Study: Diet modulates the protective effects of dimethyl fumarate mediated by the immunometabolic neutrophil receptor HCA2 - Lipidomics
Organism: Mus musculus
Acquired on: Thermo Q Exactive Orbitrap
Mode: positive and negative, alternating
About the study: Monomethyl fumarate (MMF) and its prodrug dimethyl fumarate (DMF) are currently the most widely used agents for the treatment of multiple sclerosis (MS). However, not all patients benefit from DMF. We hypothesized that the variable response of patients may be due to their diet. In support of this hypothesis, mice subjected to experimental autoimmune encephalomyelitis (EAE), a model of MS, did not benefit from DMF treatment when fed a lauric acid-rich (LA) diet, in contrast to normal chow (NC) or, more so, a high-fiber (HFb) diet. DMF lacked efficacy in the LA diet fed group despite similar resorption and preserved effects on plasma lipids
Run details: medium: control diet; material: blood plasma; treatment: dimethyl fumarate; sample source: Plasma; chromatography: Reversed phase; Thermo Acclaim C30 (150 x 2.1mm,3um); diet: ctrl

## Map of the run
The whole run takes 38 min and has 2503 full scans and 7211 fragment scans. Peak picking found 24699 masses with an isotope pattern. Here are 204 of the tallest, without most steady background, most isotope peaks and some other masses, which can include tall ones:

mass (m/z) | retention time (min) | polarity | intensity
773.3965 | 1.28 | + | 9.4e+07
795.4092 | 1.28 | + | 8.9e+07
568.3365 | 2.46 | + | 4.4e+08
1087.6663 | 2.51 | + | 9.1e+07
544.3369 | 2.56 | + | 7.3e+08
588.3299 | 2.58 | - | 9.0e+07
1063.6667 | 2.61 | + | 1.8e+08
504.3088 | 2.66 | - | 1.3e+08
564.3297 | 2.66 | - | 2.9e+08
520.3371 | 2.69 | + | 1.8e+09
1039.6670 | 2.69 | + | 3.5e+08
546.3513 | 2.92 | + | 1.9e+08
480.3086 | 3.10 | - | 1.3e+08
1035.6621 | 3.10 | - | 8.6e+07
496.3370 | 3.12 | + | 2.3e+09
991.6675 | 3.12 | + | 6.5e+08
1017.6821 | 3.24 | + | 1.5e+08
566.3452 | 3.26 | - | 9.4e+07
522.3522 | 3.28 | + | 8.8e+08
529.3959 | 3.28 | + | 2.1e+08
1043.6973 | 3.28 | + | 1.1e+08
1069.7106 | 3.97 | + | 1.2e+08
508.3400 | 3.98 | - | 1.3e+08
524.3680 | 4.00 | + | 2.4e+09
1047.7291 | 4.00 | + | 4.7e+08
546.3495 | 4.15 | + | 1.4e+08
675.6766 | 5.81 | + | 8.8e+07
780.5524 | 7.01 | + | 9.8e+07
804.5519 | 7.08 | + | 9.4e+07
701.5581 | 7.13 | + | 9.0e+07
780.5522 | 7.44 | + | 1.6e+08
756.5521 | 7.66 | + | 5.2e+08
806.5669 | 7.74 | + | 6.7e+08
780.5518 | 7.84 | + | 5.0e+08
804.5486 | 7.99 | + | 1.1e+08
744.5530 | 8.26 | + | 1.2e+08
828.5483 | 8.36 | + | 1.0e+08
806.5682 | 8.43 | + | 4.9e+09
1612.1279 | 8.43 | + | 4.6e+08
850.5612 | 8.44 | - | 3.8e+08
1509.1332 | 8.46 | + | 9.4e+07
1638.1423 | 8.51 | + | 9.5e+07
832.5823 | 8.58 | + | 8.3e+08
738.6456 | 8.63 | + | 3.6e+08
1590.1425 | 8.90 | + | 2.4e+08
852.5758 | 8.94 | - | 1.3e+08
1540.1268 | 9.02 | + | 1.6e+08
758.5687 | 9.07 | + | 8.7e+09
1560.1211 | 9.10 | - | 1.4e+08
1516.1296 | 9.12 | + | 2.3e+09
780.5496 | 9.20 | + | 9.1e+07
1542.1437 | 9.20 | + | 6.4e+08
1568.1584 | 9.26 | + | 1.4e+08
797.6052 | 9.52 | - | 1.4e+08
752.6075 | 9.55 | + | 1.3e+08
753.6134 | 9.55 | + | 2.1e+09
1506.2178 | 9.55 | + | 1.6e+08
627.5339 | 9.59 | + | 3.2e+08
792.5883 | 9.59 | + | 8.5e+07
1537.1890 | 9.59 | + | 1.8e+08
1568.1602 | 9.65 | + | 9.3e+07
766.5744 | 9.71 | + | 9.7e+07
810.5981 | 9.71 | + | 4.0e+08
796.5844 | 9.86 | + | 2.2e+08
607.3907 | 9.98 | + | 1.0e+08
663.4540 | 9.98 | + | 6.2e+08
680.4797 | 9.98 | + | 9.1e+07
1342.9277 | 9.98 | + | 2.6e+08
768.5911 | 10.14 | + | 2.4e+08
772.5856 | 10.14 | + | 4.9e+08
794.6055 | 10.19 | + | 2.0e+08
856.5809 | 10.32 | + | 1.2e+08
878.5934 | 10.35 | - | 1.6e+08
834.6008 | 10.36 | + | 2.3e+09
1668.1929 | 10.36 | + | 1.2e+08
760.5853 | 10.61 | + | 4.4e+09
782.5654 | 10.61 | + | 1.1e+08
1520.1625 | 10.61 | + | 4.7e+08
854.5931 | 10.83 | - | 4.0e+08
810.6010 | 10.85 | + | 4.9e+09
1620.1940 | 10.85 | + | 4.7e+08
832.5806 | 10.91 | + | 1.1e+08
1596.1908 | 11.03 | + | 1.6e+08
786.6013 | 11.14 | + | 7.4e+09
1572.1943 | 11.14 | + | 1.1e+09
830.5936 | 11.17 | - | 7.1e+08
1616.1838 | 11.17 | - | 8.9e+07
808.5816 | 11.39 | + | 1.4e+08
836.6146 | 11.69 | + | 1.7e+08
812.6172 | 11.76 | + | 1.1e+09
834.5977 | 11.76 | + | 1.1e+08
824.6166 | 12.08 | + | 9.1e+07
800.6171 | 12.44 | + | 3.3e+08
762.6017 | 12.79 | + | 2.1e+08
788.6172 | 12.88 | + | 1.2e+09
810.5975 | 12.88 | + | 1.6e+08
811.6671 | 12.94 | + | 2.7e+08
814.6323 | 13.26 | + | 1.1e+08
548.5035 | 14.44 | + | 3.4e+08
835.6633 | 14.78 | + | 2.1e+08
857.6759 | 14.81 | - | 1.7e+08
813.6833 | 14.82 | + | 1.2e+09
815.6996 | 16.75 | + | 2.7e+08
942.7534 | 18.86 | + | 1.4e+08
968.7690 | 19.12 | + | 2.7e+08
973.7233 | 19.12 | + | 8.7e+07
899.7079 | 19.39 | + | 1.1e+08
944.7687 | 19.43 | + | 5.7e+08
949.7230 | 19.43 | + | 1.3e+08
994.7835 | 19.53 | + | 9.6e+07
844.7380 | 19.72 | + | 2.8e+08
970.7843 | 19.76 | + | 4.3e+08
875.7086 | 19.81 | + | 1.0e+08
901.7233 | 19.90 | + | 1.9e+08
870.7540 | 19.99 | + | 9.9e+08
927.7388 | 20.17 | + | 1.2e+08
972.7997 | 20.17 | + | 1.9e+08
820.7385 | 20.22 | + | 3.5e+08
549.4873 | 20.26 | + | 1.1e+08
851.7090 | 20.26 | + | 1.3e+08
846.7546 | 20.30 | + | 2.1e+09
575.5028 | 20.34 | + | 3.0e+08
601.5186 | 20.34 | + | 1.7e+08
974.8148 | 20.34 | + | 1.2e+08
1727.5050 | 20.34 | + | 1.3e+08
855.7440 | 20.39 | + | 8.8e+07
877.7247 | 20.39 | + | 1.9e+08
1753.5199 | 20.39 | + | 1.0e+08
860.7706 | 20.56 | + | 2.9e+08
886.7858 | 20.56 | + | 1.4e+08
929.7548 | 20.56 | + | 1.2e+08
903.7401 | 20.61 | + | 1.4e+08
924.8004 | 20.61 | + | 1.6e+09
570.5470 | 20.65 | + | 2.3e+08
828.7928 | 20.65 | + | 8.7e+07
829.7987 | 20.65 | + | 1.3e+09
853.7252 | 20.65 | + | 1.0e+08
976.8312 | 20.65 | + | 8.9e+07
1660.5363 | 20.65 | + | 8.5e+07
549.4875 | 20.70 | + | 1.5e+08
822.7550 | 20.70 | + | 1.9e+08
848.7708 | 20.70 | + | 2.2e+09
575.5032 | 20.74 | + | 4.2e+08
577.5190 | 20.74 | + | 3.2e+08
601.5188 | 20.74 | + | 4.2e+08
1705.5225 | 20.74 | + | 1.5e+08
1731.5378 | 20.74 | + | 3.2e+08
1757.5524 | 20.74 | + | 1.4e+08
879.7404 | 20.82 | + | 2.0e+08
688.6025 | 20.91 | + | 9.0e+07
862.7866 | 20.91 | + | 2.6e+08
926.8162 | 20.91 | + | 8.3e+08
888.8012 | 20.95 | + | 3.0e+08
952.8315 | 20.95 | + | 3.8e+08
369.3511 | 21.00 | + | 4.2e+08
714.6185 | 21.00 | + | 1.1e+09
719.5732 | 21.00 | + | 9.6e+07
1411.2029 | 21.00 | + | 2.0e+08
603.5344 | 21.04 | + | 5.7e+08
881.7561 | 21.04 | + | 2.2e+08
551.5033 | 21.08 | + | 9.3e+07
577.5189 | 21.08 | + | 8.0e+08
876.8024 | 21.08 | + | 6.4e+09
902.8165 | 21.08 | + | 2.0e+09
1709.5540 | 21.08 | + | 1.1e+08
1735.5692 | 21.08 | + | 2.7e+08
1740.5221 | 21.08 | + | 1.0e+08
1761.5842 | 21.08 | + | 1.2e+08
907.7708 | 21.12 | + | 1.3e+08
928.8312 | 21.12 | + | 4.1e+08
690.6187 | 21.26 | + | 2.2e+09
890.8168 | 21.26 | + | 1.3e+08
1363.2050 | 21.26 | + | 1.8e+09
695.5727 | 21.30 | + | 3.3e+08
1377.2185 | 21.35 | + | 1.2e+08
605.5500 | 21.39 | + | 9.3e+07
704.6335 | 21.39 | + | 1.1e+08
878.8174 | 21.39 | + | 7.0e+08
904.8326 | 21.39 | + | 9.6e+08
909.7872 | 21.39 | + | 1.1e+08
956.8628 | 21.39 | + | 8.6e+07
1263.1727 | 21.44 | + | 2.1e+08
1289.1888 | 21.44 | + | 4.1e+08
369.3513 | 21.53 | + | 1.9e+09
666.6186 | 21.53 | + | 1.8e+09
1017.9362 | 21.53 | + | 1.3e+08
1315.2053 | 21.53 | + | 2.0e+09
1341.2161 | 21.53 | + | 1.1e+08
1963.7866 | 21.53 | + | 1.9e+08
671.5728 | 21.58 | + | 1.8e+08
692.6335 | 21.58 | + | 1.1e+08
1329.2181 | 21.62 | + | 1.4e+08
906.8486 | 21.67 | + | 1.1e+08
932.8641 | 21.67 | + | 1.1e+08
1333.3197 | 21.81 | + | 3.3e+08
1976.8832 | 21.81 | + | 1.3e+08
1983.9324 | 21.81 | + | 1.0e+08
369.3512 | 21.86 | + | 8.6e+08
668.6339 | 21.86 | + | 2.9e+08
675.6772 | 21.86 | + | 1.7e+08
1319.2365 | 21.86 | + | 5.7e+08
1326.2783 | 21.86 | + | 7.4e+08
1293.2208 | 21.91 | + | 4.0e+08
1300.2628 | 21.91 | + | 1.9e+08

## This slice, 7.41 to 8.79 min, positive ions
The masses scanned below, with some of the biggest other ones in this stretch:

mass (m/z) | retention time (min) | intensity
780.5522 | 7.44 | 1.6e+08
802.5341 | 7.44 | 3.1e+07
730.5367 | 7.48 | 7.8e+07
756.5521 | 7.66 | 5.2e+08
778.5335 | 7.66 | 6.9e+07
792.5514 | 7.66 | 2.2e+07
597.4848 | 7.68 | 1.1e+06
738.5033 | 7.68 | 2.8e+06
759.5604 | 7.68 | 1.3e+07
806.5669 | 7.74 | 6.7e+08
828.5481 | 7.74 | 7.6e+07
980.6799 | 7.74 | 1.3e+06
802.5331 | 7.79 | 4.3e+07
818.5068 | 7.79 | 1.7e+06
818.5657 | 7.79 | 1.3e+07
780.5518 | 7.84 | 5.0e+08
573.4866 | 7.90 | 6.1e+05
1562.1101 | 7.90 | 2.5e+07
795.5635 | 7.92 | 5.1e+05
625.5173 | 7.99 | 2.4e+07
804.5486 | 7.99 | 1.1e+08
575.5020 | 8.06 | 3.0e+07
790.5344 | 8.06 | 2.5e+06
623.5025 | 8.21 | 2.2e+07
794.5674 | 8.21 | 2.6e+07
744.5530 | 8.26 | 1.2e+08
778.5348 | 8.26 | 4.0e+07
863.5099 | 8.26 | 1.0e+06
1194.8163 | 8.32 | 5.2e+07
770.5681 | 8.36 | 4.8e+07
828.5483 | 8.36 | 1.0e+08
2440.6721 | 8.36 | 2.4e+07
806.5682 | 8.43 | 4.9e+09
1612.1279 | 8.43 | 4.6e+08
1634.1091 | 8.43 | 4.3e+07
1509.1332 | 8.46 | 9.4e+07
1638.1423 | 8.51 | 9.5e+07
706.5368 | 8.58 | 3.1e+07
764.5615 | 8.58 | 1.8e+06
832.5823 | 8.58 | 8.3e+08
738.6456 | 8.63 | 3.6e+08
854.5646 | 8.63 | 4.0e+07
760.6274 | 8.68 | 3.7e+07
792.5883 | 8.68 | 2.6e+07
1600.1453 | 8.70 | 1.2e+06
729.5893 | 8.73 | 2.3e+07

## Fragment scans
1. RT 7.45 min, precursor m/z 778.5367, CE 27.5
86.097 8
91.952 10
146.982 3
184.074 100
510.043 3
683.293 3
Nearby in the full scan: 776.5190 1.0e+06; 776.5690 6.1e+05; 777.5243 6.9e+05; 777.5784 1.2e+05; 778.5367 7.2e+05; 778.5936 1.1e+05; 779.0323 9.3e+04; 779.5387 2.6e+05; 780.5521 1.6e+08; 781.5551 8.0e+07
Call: Ion C44H77NO8P+, likely [M+H]+ of C44H76NO8P; structure open. (p = 0.90). Class: Glycerophospholipids.
Annotated peaks:
184.074: C5H15NO4P+
86.097: C5H12N+

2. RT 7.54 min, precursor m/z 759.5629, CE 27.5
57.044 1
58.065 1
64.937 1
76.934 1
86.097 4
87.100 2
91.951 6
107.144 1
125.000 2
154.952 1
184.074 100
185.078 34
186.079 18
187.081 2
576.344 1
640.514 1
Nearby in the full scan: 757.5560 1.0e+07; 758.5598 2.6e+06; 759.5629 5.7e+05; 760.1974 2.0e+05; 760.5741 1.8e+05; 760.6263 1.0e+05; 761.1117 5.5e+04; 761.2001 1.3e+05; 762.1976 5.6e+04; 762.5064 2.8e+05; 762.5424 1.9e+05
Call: Tentative composition C41H80N2O8P+. This ion alone may not settle the call. (p = 0.82).
Annotated peaks:
184.074: C5H15NO4P+

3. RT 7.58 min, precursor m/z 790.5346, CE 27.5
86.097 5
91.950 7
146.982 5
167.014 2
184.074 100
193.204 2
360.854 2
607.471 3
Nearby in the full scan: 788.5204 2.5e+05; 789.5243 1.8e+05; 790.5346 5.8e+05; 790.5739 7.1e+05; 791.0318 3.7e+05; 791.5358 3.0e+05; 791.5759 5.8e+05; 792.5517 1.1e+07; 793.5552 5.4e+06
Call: Tentative composition C45H77NO8P+.
Annotated peaks:
184.074: C5H15NO4P+
86.097: C5H12N+

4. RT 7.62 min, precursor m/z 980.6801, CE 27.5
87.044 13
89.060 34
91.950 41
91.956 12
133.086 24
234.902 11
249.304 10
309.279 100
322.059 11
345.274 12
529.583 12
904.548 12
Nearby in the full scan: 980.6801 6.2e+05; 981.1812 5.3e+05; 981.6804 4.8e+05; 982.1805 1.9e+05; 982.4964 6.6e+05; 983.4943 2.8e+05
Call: Low-mass fragments fit 89.060 C4H9O2+, 87.044 C4H7O2+.

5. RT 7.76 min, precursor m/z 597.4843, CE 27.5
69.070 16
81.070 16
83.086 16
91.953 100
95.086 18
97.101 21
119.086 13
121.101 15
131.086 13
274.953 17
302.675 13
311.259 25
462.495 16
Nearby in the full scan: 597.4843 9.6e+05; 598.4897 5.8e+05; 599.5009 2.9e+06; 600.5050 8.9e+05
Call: Low-mass fragments fit 131.086 C10H11+, 121.101 C9H13+, 119.086 C9H11+, 97.101 C7H13+, 95.086 C7H11+, 83.086 C6H11+, 81.070 C6H9+, 69.070 C5H9+.

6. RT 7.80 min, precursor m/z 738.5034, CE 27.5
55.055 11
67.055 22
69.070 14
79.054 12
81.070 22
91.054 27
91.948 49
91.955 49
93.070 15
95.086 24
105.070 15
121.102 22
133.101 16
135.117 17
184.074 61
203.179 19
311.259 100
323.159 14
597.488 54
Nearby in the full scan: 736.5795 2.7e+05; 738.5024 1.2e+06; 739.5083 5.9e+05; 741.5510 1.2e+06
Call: Ion formula C41H73NO8P+; adduct and structure open. (p = 1.00). Class: Glycerophospholipids.
Annotated peaks:
311.259: C19H35O3+
203.179: C15H23+
184.074: C5H15NO4P+
135.117: C10H15+
133.101: C10H13+
121.102: C9H13+
105.070: C8H9+
95.086: C7H11+
93.070: C7H9+
91.054: C7H7+
81.070: C6H9+
79.054: C6H7+
69.070: C5H9+
67.055: C5H7+
55.055: C4H7+

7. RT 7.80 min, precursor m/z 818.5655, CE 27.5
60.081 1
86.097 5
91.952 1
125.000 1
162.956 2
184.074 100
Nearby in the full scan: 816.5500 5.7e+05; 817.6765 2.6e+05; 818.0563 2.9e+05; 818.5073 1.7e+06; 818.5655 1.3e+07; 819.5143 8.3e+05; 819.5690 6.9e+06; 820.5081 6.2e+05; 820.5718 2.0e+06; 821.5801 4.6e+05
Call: Ion formula C47H81NO8P+; adduct and structure open. (p = 0.94). Class: Glycerophospholipids.
Annotated peaks:
184.074: C5H15NO4P+
86.097: C5H12N+

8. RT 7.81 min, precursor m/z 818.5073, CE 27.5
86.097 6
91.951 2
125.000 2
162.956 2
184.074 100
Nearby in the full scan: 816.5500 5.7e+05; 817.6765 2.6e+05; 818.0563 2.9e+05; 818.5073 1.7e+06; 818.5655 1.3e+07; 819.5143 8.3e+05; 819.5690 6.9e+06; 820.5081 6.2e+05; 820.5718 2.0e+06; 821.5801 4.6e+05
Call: [M+K]+ of PC 36:5, C44H78NO8P. This ion alone may not settle the call. (p = 0.90).
Annotated peaks:
86.097: C5H12N+

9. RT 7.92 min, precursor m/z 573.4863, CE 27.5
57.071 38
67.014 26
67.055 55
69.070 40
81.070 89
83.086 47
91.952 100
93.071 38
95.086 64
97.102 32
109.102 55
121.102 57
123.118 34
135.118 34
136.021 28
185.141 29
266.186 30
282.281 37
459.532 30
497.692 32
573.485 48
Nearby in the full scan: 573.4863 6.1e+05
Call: Tentative composition C37H65O4+. This spectrum alone may not be enough to confirm it. (p = 0.69).
Annotated peaks:
573.485: C37H65O4+ (precursor)
135.118: C10H15+
123.118: C9H15+
121.102: C9H13+
109.102: C8H13+
97.102: C7H13+
95.086: C7H11+
93.071: C7H9+
83.086: C6H11+
81.070: C6H9+
69.070: C5H9+
67.055: C5H7+
57.071: C4H9+

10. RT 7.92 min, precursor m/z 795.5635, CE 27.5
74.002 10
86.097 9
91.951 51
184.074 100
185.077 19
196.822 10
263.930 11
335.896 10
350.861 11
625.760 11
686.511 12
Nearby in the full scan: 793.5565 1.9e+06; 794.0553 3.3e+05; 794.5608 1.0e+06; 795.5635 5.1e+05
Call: Ion C44H80N2O8P+, likely [M+NH4]+ of C44H76NO8P; structure open.

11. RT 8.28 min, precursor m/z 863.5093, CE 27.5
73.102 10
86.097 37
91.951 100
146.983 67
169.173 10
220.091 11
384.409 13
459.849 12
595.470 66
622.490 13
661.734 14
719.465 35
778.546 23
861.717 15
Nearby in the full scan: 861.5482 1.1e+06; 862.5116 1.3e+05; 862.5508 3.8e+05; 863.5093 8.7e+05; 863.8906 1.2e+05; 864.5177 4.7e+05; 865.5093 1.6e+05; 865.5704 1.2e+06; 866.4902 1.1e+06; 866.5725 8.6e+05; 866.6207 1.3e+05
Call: Low-mass fragments fit 86.097 C5H12N+, 73.102 C5H13+.

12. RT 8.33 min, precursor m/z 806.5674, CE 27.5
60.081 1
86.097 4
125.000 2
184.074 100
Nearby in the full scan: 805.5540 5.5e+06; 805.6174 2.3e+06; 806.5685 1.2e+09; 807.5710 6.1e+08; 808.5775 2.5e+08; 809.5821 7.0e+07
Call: [M+H]+ of PC 38:6, C46H80NO8P. (p = 0.97).
Annotated peaks:
184.074: C5H15NO4P+
86.097: C5H12N+

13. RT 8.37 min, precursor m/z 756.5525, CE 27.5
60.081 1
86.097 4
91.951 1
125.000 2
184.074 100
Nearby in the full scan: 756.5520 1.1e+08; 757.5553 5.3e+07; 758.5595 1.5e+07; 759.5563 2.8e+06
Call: phosphatidylcholine; PC 34:3; C42H78NO8P; [M+H]+.
Annotated peaks:
184.074: C5H15NO4P+

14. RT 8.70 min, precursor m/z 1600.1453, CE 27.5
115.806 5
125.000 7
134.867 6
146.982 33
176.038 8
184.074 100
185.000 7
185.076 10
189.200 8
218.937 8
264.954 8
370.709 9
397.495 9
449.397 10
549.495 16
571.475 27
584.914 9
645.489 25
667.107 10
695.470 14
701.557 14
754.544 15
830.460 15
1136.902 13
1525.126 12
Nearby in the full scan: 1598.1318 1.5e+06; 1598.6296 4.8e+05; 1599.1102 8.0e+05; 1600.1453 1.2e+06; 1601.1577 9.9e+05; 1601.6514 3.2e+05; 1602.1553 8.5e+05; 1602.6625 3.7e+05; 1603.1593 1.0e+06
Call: Tentative composition C88H165N2O18P2+. This ion alone may not settle the call. Some main peaks are unassigned, so the spectrum may be mixed.

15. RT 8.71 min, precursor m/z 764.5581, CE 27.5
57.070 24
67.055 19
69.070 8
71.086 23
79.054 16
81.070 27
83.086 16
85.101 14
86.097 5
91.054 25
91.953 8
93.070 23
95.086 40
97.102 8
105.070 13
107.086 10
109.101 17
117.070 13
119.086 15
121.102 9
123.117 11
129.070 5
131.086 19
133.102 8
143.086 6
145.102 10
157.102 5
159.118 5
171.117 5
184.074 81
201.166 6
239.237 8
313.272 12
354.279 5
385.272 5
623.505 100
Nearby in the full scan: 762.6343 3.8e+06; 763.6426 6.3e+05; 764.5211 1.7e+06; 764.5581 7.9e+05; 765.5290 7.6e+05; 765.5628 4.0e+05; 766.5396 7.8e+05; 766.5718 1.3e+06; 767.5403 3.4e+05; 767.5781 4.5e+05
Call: Tentative composition C44H79NO7P+. (p = 0.68) The spectrum may be mixed.
Annotated peaks:
239.237: C16H31O+
201.166: C15H21+
184.074: C5H15NO4P+
171.117: C13H15+
159.118: C12H15+
157.102: C12H13+
145.102: C11H13+
143.086: C11H11+
133.102: C10H13+
131.086: C10H11+
129.070: C10H9+
123.117: C9H15+
121.102: C9H13+
119.086: C9H11+
117.070: C9H9+
109.101: C8H13+
107.086: C8H11+
105.070: C8H9+
97.102: C7H13+
95.086: C7H11+
93.070: C7H9+
91.054: C7H7+
86.097: C5H12N+
85.101: C6H13+
83.086: C6H11+
81.070: C6H9+
79.054: C6H7+
71.086: C5H11+
69.070: C5H9+
67.055: C5H7+
57.070: C4H9+

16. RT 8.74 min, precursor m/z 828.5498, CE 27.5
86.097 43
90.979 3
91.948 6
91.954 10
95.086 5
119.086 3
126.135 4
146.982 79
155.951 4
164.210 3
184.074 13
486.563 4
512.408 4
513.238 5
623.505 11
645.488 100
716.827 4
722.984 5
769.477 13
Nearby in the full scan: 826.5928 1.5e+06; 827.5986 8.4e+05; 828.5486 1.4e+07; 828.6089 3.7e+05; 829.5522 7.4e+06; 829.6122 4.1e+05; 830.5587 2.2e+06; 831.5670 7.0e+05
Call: This mass peaks at the same time as that of scan 12, and the two masses fit one molecule, C46H80NO8P, as [M+H]+ there and [M+Na]+ here. So this ion is probably C46H80NNaO8P+.
Annotated peaks:
769.477: C43H71NaO8P+ (C3H9N lost)
513.238: C27H39NaO6P+
146.982: C2H5NaO4P+
95.086: C7H11+
86.097: C5H12N+

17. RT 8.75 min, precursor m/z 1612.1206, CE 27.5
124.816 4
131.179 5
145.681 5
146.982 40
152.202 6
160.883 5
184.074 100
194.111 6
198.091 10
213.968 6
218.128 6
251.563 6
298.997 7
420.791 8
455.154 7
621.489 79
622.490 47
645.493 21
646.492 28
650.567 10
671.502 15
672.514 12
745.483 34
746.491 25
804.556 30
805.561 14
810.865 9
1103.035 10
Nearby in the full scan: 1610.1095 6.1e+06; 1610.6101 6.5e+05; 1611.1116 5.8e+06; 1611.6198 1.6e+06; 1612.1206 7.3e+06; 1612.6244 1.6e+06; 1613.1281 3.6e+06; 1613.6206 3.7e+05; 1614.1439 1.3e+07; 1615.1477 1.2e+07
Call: This mass peaks at the same time as that of scan 12, and together they fit one molecule, C46H80NO8P, as [M+H]+ there and [2M+H]+ here. That would make the ion C92H161N2O16P2+.

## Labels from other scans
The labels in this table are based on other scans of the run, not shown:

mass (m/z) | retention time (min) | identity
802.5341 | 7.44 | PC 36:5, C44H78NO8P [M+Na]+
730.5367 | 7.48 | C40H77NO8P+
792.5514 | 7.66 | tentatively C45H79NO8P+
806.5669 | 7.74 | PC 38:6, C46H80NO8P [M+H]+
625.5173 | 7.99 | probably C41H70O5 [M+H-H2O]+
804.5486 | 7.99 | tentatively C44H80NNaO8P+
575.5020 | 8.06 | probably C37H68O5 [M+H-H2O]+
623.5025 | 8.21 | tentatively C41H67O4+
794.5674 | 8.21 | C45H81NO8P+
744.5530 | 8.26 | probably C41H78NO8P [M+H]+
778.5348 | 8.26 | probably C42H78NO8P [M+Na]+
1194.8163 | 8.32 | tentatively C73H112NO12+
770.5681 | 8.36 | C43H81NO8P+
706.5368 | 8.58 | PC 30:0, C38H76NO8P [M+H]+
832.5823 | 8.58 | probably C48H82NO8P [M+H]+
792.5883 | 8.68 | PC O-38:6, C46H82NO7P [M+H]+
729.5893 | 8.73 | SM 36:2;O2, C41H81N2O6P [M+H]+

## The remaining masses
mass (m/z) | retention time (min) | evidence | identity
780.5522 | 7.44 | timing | probably [M+H]+ of the molecule that gives 802.5341 (PC 36:5)
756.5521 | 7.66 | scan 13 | PC 34:3, C42H78NO8P [M+H]+
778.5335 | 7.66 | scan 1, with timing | probably C44H76NO8P [M+H]+, though it may just be [M+Na]+ of the molecule that gives 756.5521 (PC 34:3)
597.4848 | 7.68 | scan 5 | unlabelled
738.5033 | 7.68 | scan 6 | C41H73NO8P+
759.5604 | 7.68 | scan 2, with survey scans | probably an isotope peak of 756.5521, and not the ion that its scan alone suggests
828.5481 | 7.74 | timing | probably [M+Na]+ of the molecule that gives 806.5669 (PC 38:6)
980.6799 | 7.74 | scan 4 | unlabelled
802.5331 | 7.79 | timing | probably [M+Na]+ of the molecule that gives 818.5068 (likely PC 36:5)
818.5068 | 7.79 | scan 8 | likely PC 36:5, C44H78NO8P [M+K]+
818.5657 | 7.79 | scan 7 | C47H81NO8P+
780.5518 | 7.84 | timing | probably [M+H]+ of the molecule that gives 818.5068 (likely PC 36:5)
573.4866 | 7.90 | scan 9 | tentatively C37H65O4+
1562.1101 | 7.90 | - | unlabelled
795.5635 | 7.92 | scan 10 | probably C44H76NO8P [M+NH4]+
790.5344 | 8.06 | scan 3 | tentatively C45H77NO8P+
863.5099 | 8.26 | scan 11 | unlabelled
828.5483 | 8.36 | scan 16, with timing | probably [M+Na]+ of the molecule that gives 806.5682 (PC 38:6)
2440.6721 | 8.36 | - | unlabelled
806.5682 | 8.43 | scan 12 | PC 38:6, C46H80NO8P [M+H]+
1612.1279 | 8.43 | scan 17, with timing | probably [2M+H]+ of the molecule that gives 806.5682 (PC 38:6)
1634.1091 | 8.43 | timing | probably [2M+Na]+ of the molecule that gives 806.5682 (PC 38:6)
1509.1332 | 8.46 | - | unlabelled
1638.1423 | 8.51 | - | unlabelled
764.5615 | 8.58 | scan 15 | tentatively C44H79NO7P+ (the spectrum may be mixed)
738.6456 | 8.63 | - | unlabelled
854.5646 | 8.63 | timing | probably [M+Na]+ of the molecule that gives 832.5823 (C48H82NO8P)
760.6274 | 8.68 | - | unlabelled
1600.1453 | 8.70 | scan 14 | tentatively C88H165N2O18P2+ (the spectrum may be mixed)

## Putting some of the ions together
- At 7.44 min, 2 masses probably come from one molecule, PC 36:5 (C44H78NO8P): 802.5341 [M+Na]+ and 780.5522 [M+H]+.
- At 7.74 min, 2 masses probably come from one molecule, PC 38:6 (C46H80NO8P): 806.5669 [M+H]+ and 828.5481 [M+Na]+.
- At 7.79 min, 3 masses probably come from one molecule, likely PC 36:5 (C44H78NO8P): 818.5068 [M+K]+, 780.5518 [M+H]+ and 802.5331 [M+Na]+.
- At 8.43 min, 4 masses probably come from one molecule, PC 38:6 (C46H80NO8P): 806.5682 [M+H]+, 828.5483 [M+Na]+, 1612.1279 [2M+H]+ and 1634.1091 [2M+Na]+.
- At 8.58 min, 2 masses probably come from one molecule, C48H82NO8P: 832.5823 [M+H]+ and 854.5646 [M+Na]+.